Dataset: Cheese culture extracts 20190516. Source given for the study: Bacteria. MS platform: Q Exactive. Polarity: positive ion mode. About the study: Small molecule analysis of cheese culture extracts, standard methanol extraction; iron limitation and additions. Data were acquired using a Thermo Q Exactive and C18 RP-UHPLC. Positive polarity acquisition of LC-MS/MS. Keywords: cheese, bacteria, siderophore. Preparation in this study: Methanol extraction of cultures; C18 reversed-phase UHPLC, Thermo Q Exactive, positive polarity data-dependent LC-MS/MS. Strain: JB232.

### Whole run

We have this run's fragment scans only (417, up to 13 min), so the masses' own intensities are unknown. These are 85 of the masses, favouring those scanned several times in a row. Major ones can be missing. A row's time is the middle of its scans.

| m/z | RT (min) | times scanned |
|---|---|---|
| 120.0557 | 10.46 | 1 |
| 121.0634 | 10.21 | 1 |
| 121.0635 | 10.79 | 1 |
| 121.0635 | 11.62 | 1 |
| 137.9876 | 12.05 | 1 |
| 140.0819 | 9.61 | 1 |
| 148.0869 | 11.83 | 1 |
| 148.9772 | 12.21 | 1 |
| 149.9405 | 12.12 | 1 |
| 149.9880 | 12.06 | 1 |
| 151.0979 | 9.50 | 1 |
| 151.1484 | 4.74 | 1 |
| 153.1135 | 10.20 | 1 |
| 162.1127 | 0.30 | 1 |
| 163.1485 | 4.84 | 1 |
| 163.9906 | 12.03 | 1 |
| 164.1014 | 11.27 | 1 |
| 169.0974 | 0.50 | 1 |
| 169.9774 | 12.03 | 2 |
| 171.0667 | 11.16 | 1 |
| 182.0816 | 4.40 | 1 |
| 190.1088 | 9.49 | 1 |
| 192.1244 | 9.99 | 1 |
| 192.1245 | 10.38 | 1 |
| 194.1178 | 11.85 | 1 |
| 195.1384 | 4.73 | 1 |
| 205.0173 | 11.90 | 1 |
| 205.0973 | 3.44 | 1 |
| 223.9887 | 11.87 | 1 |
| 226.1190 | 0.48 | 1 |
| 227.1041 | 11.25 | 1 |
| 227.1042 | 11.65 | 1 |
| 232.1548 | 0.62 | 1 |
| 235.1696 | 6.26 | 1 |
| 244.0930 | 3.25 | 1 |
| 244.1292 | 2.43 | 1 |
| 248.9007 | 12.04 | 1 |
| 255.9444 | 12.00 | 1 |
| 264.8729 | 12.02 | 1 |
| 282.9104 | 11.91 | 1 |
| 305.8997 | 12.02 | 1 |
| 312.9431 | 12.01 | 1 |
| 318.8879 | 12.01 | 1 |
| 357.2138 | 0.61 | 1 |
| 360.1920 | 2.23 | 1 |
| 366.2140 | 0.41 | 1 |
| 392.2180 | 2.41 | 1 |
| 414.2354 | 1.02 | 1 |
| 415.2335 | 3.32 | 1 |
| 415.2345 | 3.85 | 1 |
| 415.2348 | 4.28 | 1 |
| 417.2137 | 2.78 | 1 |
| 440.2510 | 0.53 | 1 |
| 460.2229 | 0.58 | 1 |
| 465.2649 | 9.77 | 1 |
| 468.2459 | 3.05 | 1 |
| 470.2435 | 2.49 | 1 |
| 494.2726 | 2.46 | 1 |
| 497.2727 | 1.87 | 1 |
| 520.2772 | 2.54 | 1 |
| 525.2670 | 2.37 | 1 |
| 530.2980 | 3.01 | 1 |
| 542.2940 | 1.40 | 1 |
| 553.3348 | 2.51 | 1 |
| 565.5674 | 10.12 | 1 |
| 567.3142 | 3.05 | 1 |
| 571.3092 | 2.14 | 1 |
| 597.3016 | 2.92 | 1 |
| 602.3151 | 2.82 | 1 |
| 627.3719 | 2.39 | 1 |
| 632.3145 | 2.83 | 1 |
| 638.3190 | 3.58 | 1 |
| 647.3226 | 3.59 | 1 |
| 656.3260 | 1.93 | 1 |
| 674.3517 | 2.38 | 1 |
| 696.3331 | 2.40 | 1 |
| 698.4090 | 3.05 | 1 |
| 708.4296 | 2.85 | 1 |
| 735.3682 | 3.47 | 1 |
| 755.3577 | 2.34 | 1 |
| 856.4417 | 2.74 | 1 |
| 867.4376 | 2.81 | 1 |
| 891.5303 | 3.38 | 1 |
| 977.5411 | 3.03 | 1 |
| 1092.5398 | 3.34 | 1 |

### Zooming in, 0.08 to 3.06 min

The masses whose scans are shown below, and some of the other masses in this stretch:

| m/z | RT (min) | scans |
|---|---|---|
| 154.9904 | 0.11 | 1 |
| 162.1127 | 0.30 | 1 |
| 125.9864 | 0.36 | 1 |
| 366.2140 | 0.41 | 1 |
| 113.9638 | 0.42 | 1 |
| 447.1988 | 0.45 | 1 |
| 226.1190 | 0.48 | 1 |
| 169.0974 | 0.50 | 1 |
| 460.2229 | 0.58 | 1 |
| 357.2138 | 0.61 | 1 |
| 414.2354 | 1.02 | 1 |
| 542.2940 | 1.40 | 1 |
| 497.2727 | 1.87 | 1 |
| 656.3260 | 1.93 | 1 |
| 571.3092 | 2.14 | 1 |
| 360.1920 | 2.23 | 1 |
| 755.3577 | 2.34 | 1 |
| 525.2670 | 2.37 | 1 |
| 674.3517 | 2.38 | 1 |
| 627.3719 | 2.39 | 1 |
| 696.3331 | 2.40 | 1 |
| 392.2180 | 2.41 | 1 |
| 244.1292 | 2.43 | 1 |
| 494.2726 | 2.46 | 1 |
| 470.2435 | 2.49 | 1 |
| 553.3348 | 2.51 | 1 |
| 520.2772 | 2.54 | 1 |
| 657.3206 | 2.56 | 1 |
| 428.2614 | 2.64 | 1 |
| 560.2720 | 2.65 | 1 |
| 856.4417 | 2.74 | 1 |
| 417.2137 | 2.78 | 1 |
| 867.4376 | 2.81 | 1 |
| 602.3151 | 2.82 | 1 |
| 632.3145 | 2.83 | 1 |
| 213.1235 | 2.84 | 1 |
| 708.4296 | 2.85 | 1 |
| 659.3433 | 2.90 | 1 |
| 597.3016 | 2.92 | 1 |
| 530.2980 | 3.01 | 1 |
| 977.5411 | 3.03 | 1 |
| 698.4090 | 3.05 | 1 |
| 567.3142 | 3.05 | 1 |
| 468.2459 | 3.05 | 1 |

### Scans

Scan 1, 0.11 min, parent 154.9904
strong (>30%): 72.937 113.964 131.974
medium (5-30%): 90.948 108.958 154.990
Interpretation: Reads as inorganic or metal-containing ion.

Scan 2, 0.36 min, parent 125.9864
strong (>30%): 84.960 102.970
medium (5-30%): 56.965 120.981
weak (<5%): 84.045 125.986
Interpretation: Likely calcium adduct ion: CaC3H4NO2+.

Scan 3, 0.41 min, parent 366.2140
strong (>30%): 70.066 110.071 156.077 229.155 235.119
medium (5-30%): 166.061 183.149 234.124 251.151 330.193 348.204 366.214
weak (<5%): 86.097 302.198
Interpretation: Ion C17H28N5O4+, likely [M+H]+ of C17H27N5O4; structure open.
Annotated peaks:
- 366.214 precursor
- 348.204 C17H26N5O3+ loss of H2O
- 330.193 C17H24N5O2+ loss of 2 H2O
- 251.151 C12H19N4O2+
- 235.119 C11H15N4O2+
- 234.124 C12H16N3O2+
- 229.155 C11H21N2O3+
- 183.149 C10H19N2O+
- 166.061 C7H8N3O2+
- 156.077 C6H10N3O2+
- 110.071 C5H8N3+
- 86.097 C5H12N+
- 70.066 C4H8N+
Ranked candidates for C17H27N5O4 [M+H]+:
- 0.28 CC(C)CC(NC(=O)C1CCCN1C(=O)C(N)Cc1cnc[nH]1)C(=O)O
- 0.17 CCC(C)C(NC(=O)C1CCCN1C(=O)C(N)Cc1cnc[nH]1)C(=O)O
- 0.55 not listed

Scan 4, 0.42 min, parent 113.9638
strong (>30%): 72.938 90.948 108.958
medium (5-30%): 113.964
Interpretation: Likely iron adduct ion: FeC2H4NO+.

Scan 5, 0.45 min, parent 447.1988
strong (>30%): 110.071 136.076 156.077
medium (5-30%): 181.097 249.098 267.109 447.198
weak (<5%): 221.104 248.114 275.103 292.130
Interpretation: [M+H]+ of C20H26N6O6; a weak lead is NC(=O)CCC(NC(=O)C(N)Cc1ccc(O)cc1)C(=O)NC(Cc1cnc[nH]1)C(=O)O or something close to it. Likely class: Polypeptides.
Annotated peaks:
- 447.198 precursor
- 292.130 C14H18N3O4+
- 267.109 C11H15N4O4+
- 249.098 C11H13N4O3+
- 248.114 C11H14N5O2+
- 221.104 C10H13N4O2+
- 181.097 C9H13N2O2+
- 156.077 C6H10N3O2+
- 136.076 C8H10NO+
- 110.071 C5H8N3+

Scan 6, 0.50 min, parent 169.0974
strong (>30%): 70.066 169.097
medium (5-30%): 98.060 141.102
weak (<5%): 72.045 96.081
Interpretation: Likely Cyclo(-Ala-Pro), CC1N=C(O)C2CCCN2C1=O (C8H12N2O2, [M+H]+). Likely class: Carboxylic acids and derivatives.
Annotated peaks:
- 169.097 precursor
- 141.102 C7H13N2O+ loss of CO
- 98.060 C5H8NO+ loss of C3H5NO
- 96.081 C6H10N+ loss of C2H3NO2
- 72.045 C3H6NO+ loss of C5H7NO
- 70.066 C4H8N+ pyrrolinium (proline/pyrrolidine immonium)
Ranked candidates for C8H12N2O2 [M+H]+:
- 0.71 Cyclo(-Ala-Pro), CC1N=C(O)C2CCCN2C1=O
- 0.29 not listed

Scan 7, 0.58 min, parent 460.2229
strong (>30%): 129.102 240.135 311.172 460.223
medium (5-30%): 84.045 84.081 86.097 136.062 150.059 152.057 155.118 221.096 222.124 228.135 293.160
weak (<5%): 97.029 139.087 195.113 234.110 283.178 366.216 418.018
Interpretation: Ion C19H34N5O6S+, likely [M+H]+ of C19H33N5O6S; structure open.
Annotated peaks:
- 460.223 precursor
- 311.172 C14H23N4O4+
- 293.160 C14H21N4O3+
- 283.178 C13H23N4O3+
- 240.135 C11H18N3O3+
- 228.135 C10H18N3O3+
- 222.124 C11H16N3O2+
- 195.113 C10H15N2O2+
- 155.118 C8H15N2O+
- 152.057 C5H6N5O+
- 150.059 C5H12NO2S+
- 139.087 C7H11N2O+
- 136.062 C5H6N5+
- 129.102 C6H13N2O+
- 86.097 C5H12N+
- 84.081 C5H10N+
- 84.045 C4H6NO+
Ranked candidates for C19H33N5O6S [M+H]+:
- 0.15 CSCCC(NC(=O)C(C)NC(=O)C(CCCCN)NC(=O)C1CCC(=O)N1)C(=O)O (in silico)
- 0.85 not listed

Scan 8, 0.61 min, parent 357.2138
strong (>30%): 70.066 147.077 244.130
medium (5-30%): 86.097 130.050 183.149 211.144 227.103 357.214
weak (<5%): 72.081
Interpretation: Ion C16H29N4O5+, likely [M+H]+ of C16H28N4O5; structure open.
Annotated peaks:
- 357.214 precursor
- 244.130 C10H18N3O4+
- 227.103 C10H15N2O4+
- 211.144 C11H19N2O2+
- 183.149 C10H19N2O+
- 147.077 C5H11N2O3+
- 130.050 C5H8NO3+
- 86.097 C5H12N+
- 70.066 C4H8N+
Ranked candidates for C16H28N4O5 [M+H]+:
- 0.24 Leu-Pro-Gln, CC(C)CC(N)C(=O)N1CCCC1C(=O)NC(CCC(N)=O)C(=O)O
- 0.15 Ile-Pro-Gln, CCC(C)C(N)C(=O)N1CCCC1C(=O)NC(CCC(N)=O)C(=O)O
- 0.61 not listed

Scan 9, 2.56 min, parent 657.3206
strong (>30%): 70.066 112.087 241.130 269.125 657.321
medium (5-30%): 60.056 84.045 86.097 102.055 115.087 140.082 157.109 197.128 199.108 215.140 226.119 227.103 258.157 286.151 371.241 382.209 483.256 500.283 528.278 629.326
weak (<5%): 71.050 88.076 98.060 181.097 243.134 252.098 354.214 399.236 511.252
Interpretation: Mass differences fit CO to 629.326, C5H7NO3 to 528.278. Low-mass fragments fit 157.109 C6H13N4O+, 140.082 C6H10N3O+, 115.087 C5H11N2O+, 112.087 C5H10N3+, 102.055 C4H8NO2+, 86.097 C5H12N+, 84.045 C4H6NO+, 70.066 C4H8N+. Commonly read as 86.097 (leucine or isoleucine immonium), 70.066 (proline immonium), though other structures fit. No confident formula. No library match.

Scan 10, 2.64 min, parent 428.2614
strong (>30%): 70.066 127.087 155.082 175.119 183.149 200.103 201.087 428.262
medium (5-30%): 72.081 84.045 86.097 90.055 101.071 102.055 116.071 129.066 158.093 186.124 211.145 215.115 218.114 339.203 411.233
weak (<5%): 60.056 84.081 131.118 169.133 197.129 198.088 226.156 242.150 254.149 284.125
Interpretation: Tentative composition C18H34N7O5+.
Annotated peaks:
- 428.262 precursor
- 339.203 C16H27N4O4+ loss of C2H7N3O
- 254.149 C12H20N3O3+
- 218.114 C8H16N3O4+
- 215.115 C8H15N4O3+
- 211.145 C11H19N2O2+
- 201.087 C8H13N2O4+
- 200.103 C8H14N3O3+
- 186.124 C8H16N3O2+
- 183.149 C10H19N2O+
- 175.119 C6H15N4O2+
- 169.133 C9H17N2O+
- 158.093 C6H12N3O2+
- 155.082 C7H11N2O2+
- 129.066 C5H9N2O2+
- 127.087 C6H11N2O+
- 116.071 C5H10NO2+
- 102.055 C4H8NO2+
- 101.071 C4H9N2O+
- 90.055 C3H8NO2+
- 86.097 C5H12N+
- 84.045 C4H6NO+
- 72.081 C4H10N+
- 70.066 C4H8N+

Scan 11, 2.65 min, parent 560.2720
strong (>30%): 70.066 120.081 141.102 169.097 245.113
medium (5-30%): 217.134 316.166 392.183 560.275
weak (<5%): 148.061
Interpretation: Likely CC(N)C(=O)N1CCCC1C(=O)NC(Cc1ccccc1)C(=O)N1CCCC1C(=O)NC(CCC(=O)O)C(=O)O or a close isomer (C27H37N5O8, [M+H]+). Likely class: Polypeptides.
Annotated peaks:
- 560.275 precursor
- 392.183 C19H26N3O6+
- 316.166 C17H22N3O3+
- 245.113 C10H17N2O5+
- 217.134 C13H17N2O+
- 169.097 C8H13N2O2+
- 148.061 C5H10NO4+
- 141.102 C7H13N2O+
- 120.081 C8H10N+
- 70.066 C4H8N+

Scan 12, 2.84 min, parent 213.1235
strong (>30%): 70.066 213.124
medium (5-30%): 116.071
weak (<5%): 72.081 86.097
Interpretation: [M+H]+ of C10H16N2O3; a weak lead is Pro-Pro, O=C(O)C1CCCN1C(=O)C1CCCN1 or something close to it. Likely class: Carboxylic acids and derivatives.
Annotated peaks:
- 213.124 precursor
- 116.071 C5H10NO2+ loss of C5H7NO
- 70.066 C4H8N+

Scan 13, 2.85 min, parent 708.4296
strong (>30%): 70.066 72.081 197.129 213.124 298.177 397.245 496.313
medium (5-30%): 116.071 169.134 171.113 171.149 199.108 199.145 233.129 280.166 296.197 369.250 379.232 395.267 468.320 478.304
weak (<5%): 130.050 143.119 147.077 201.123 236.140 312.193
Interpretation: [M+H]+ of C34H57N7O9; a weak lead is CC(C)C(NC(=O)C(NC(=O)C1CCCN1C(=O)C(N)C(C)O)C(C)C)C(=O)NC(C(=O)N1CCCC1C(=O)N1CCCC1C(=O)O)C(C)C or something close to it. Likely class: Polypeptides.
Annotated peaks:
- 496.313 C24H42N5O6+
- 478.304 C24H40N5O5+
- 468.320 C23H42N5O5+
- 379.232 C18H35O8+
- 298.177 C14H24N3O4+
- 296.197 C15H26N3O3+
- 280.166 C14H22N3O3+
- 236.140 C12H18N3O2+
- 233.129 C13H17N2O2+
- 213.124 C10H17N2O3+
- 201.123 C9H17N2O3+
- 199.145 C10H19N2O2+
- 199.108 C9H15N2O3+
- 197.129 C10H17N2O2+
- 171.149 C9H19N2O+
- 171.113 C8H15N2O2+
- 169.134 C9H17N2O+
- 116.071 C5H10NO2+
- 72.081 C4H10N+
- 70.066 C4H8N+

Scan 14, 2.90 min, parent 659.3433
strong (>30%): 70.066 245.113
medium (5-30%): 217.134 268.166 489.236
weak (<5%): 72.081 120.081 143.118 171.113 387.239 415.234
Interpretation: Likely CC(NC(=O)C(N)C(C)C)C(=O)N1CCCC1C(=O)NC(Cc1ccccc1)C(=O)N1CCCC1C(=O)NC(CCC(=O)O)C(=O)O or a close isomer (C32H46N6O9, [M+H]+). Likely class: Carboxylic acids and derivatives.
Annotated peaks:
- 489.236 C24H33N4O7+
- 268.166 C13H22N3O3+
- 245.113 C10H17N2O5+
- 217.134 C13H17N2O+
- 120.081 C8H10N+
- 72.081 C4H10N+
- 70.066 C4H8N+

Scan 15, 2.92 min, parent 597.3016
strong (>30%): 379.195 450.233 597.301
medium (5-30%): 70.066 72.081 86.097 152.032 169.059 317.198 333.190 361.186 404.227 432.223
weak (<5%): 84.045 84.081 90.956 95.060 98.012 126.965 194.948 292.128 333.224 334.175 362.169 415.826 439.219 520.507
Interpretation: Ion C28H42N6NaO7+, likely [M+Na]+ of C28H42N6O7; structure open. Likely class: Polypeptides.
Annotated peaks:
- 597.301 precursor
- 450.233 C19H33N5NaO6+
- 439.219 C20H31N4O7+
- 404.227 C18H31N5NaO4+
- 362.169 C16H25N3NaO5+
- 361.186 C16H26N4NaO4+
- 334.175 C15H25N3NaO4+
- 333.224 C11H30N6NaO4+
- 317.198 C17H25N4O2+
- 292.128 C12H19N3NaO4+
- 169.059 C5H10N2NaO3+
- 152.032 C5H7NNaO3+
- 95.060 C5H7N2+
- 86.097 C5H12N+
- 84.081 C5H10N+
- 84.045 C4H6NO+
- 72.081 C4H10N+
- 70.066 C4H8N+

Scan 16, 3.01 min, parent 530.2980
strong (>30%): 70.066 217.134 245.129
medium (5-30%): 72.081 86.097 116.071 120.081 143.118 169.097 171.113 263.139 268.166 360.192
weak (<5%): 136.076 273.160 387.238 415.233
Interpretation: Ion C27H40N5O6+, likely [M+H]+ of C27H39N5O6; structure open. Likely class: Polypeptides.
Annotated peaks:
- 360.192 C19H26N3O4+
- 268.166 C13H22N3O3+
- 263.139 C14H19N2O3+
- 245.129 C14H17N2O2+
- 217.134 C13H17N2O+
- 171.113 C8H15N2O2+
- 169.097 C8H13N2O2+
- 143.118 C7H15N2O+
- 120.081 C8H10N+
- 116.071 C5H10NO2+
- 86.097 C5H12N+
- 72.081 C4H10N+
- 70.066 C4H8N+

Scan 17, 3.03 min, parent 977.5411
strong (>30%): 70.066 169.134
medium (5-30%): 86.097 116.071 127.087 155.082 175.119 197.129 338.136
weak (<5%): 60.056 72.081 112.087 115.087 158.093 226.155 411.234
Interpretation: Tentative composition C44H73N12O13+.
Annotated peaks:
- 197.129 C10H17N2O2+
- 175.119 C6H15N4O2+
- 169.134 C9H17N2O+
- 158.093 C6H12N3O2+
- 155.082 C7H11N2O2+
- 127.087 C6H11N2O+
- 116.071 C5H10NO2+
- 86.097 C5H12N+
- 72.081 C4H10N+
- 70.066 C4H8N+

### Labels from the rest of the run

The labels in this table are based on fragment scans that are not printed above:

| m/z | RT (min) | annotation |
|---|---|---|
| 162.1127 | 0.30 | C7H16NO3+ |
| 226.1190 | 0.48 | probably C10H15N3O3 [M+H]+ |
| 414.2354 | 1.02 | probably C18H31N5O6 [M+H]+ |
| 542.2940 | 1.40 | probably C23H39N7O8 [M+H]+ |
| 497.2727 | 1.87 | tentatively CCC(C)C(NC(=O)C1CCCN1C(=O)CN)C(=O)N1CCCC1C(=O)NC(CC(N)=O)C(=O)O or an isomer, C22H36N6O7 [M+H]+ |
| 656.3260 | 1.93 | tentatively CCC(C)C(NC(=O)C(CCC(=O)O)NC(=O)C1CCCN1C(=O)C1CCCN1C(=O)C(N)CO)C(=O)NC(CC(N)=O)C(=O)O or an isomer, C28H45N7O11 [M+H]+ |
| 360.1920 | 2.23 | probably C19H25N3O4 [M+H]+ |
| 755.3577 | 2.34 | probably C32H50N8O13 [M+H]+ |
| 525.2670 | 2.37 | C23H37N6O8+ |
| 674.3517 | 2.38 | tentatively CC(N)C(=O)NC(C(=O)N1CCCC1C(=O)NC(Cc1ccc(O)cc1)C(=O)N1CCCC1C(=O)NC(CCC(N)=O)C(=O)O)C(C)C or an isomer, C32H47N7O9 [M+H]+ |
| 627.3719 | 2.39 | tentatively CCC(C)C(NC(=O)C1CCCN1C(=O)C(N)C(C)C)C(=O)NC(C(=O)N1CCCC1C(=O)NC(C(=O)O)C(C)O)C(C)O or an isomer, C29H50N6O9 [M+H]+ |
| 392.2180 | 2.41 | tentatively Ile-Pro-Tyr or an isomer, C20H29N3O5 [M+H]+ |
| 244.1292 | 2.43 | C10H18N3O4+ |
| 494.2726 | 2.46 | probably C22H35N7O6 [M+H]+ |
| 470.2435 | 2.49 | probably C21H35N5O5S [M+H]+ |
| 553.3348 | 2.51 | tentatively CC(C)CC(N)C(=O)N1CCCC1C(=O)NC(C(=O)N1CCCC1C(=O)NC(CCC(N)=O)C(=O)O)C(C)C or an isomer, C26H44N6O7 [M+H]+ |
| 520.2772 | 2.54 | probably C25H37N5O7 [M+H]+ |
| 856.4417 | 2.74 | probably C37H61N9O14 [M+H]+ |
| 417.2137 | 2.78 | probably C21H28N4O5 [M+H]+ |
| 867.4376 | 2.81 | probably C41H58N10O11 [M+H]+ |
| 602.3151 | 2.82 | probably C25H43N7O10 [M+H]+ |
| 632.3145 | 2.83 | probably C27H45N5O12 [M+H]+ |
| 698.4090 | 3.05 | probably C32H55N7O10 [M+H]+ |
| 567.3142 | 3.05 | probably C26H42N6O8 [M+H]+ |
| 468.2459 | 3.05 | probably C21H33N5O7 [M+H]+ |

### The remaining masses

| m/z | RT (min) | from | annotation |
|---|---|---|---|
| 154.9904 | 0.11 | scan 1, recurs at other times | probably an inorganic or metal-containing ion (perhaps background, or a peak's tail) |
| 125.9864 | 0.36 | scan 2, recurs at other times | probably a calcium adduct ion (perhaps background, or a peak's tail) |
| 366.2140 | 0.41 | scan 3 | probably C17H27N5O4 [M+H]+ |
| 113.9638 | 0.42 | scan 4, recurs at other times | probably an iron adduct ion (perhaps background, or a peak's tail) |
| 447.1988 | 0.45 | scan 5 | tentatively NC(=O)CCC(NC(=O)C(N)Cc1ccc(O)cc1)C(=O)NC(Cc1cnc[nH]1)C(=O)O or an isomer, C20H26N6O6 [M+H]+ |
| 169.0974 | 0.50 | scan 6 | likely Cyclo(-Ala-Pro), C8H12N2O2 [M+H]+ |
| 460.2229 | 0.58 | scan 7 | probably C19H33N5O6S [M+H]+ |
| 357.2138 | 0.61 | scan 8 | probably C16H28N4O5 [M+H]+ |
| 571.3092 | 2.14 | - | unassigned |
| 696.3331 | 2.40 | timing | probably [M+Na]+ of the molecule that gives 674.3517 (C32H47N7O9) |
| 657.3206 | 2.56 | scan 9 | unassigned |
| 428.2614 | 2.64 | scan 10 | tentatively C18H34N7O5+ |
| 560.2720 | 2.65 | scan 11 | likely CC(N)C(=O)N1CCCC1C(=O)NC(Cc1ccccc1)C(=O)N1CCCC1C(=O)NC(CCC(=O)O)C(=O)O or an isomer, C27H37N5O8 [M+H]+ |
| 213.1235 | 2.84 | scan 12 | tentatively Pro-Pro or an isomer, C10H16N2O3 [M+H]+ |
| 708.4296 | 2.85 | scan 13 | tentatively CC(C)C(NC(=O)C(NC(=O)C1CCCN1C(=O)C(N)C(C)O)C(C)C)C(=O)NC(C(=O)N1CCCC1C(=O)N1CCCC1C(=O)O)C(C)C or an isomer, C34H57N7O9 [M+H]+ |
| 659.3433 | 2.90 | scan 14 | likely CC(NC(=O)C(N)C(C)C)C(=O)N1CCCC1C(=O)NC(Cc1ccccc1)C(=O)N1CCCC1C(=O)NC(CCC(=O)O)C(=O)O or an isomer, C32H46N6O9 [M+H]+ |
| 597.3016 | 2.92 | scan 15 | probably C28H42N6O7 [M+Na]+ |
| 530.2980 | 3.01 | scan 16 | probably C27H39N5O6 [M+H]+ |
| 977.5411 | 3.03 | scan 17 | tentatively C44H73N12O13+ |

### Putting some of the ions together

- At 2.38 min, 2 masses probably come from one molecule, tentatively CC(N)C(=O)NC(C(=O)N1CCCC1C(=O)NC(Cc1ccc(O)cc1)C(=O)N1CCCC1C(=O)NC(CCC(N)=O)C(=O)O)C(C)C or an isomer (C32H47N7O9): 674.3517 [M+H]+ and 696.3331 [M+Na]+.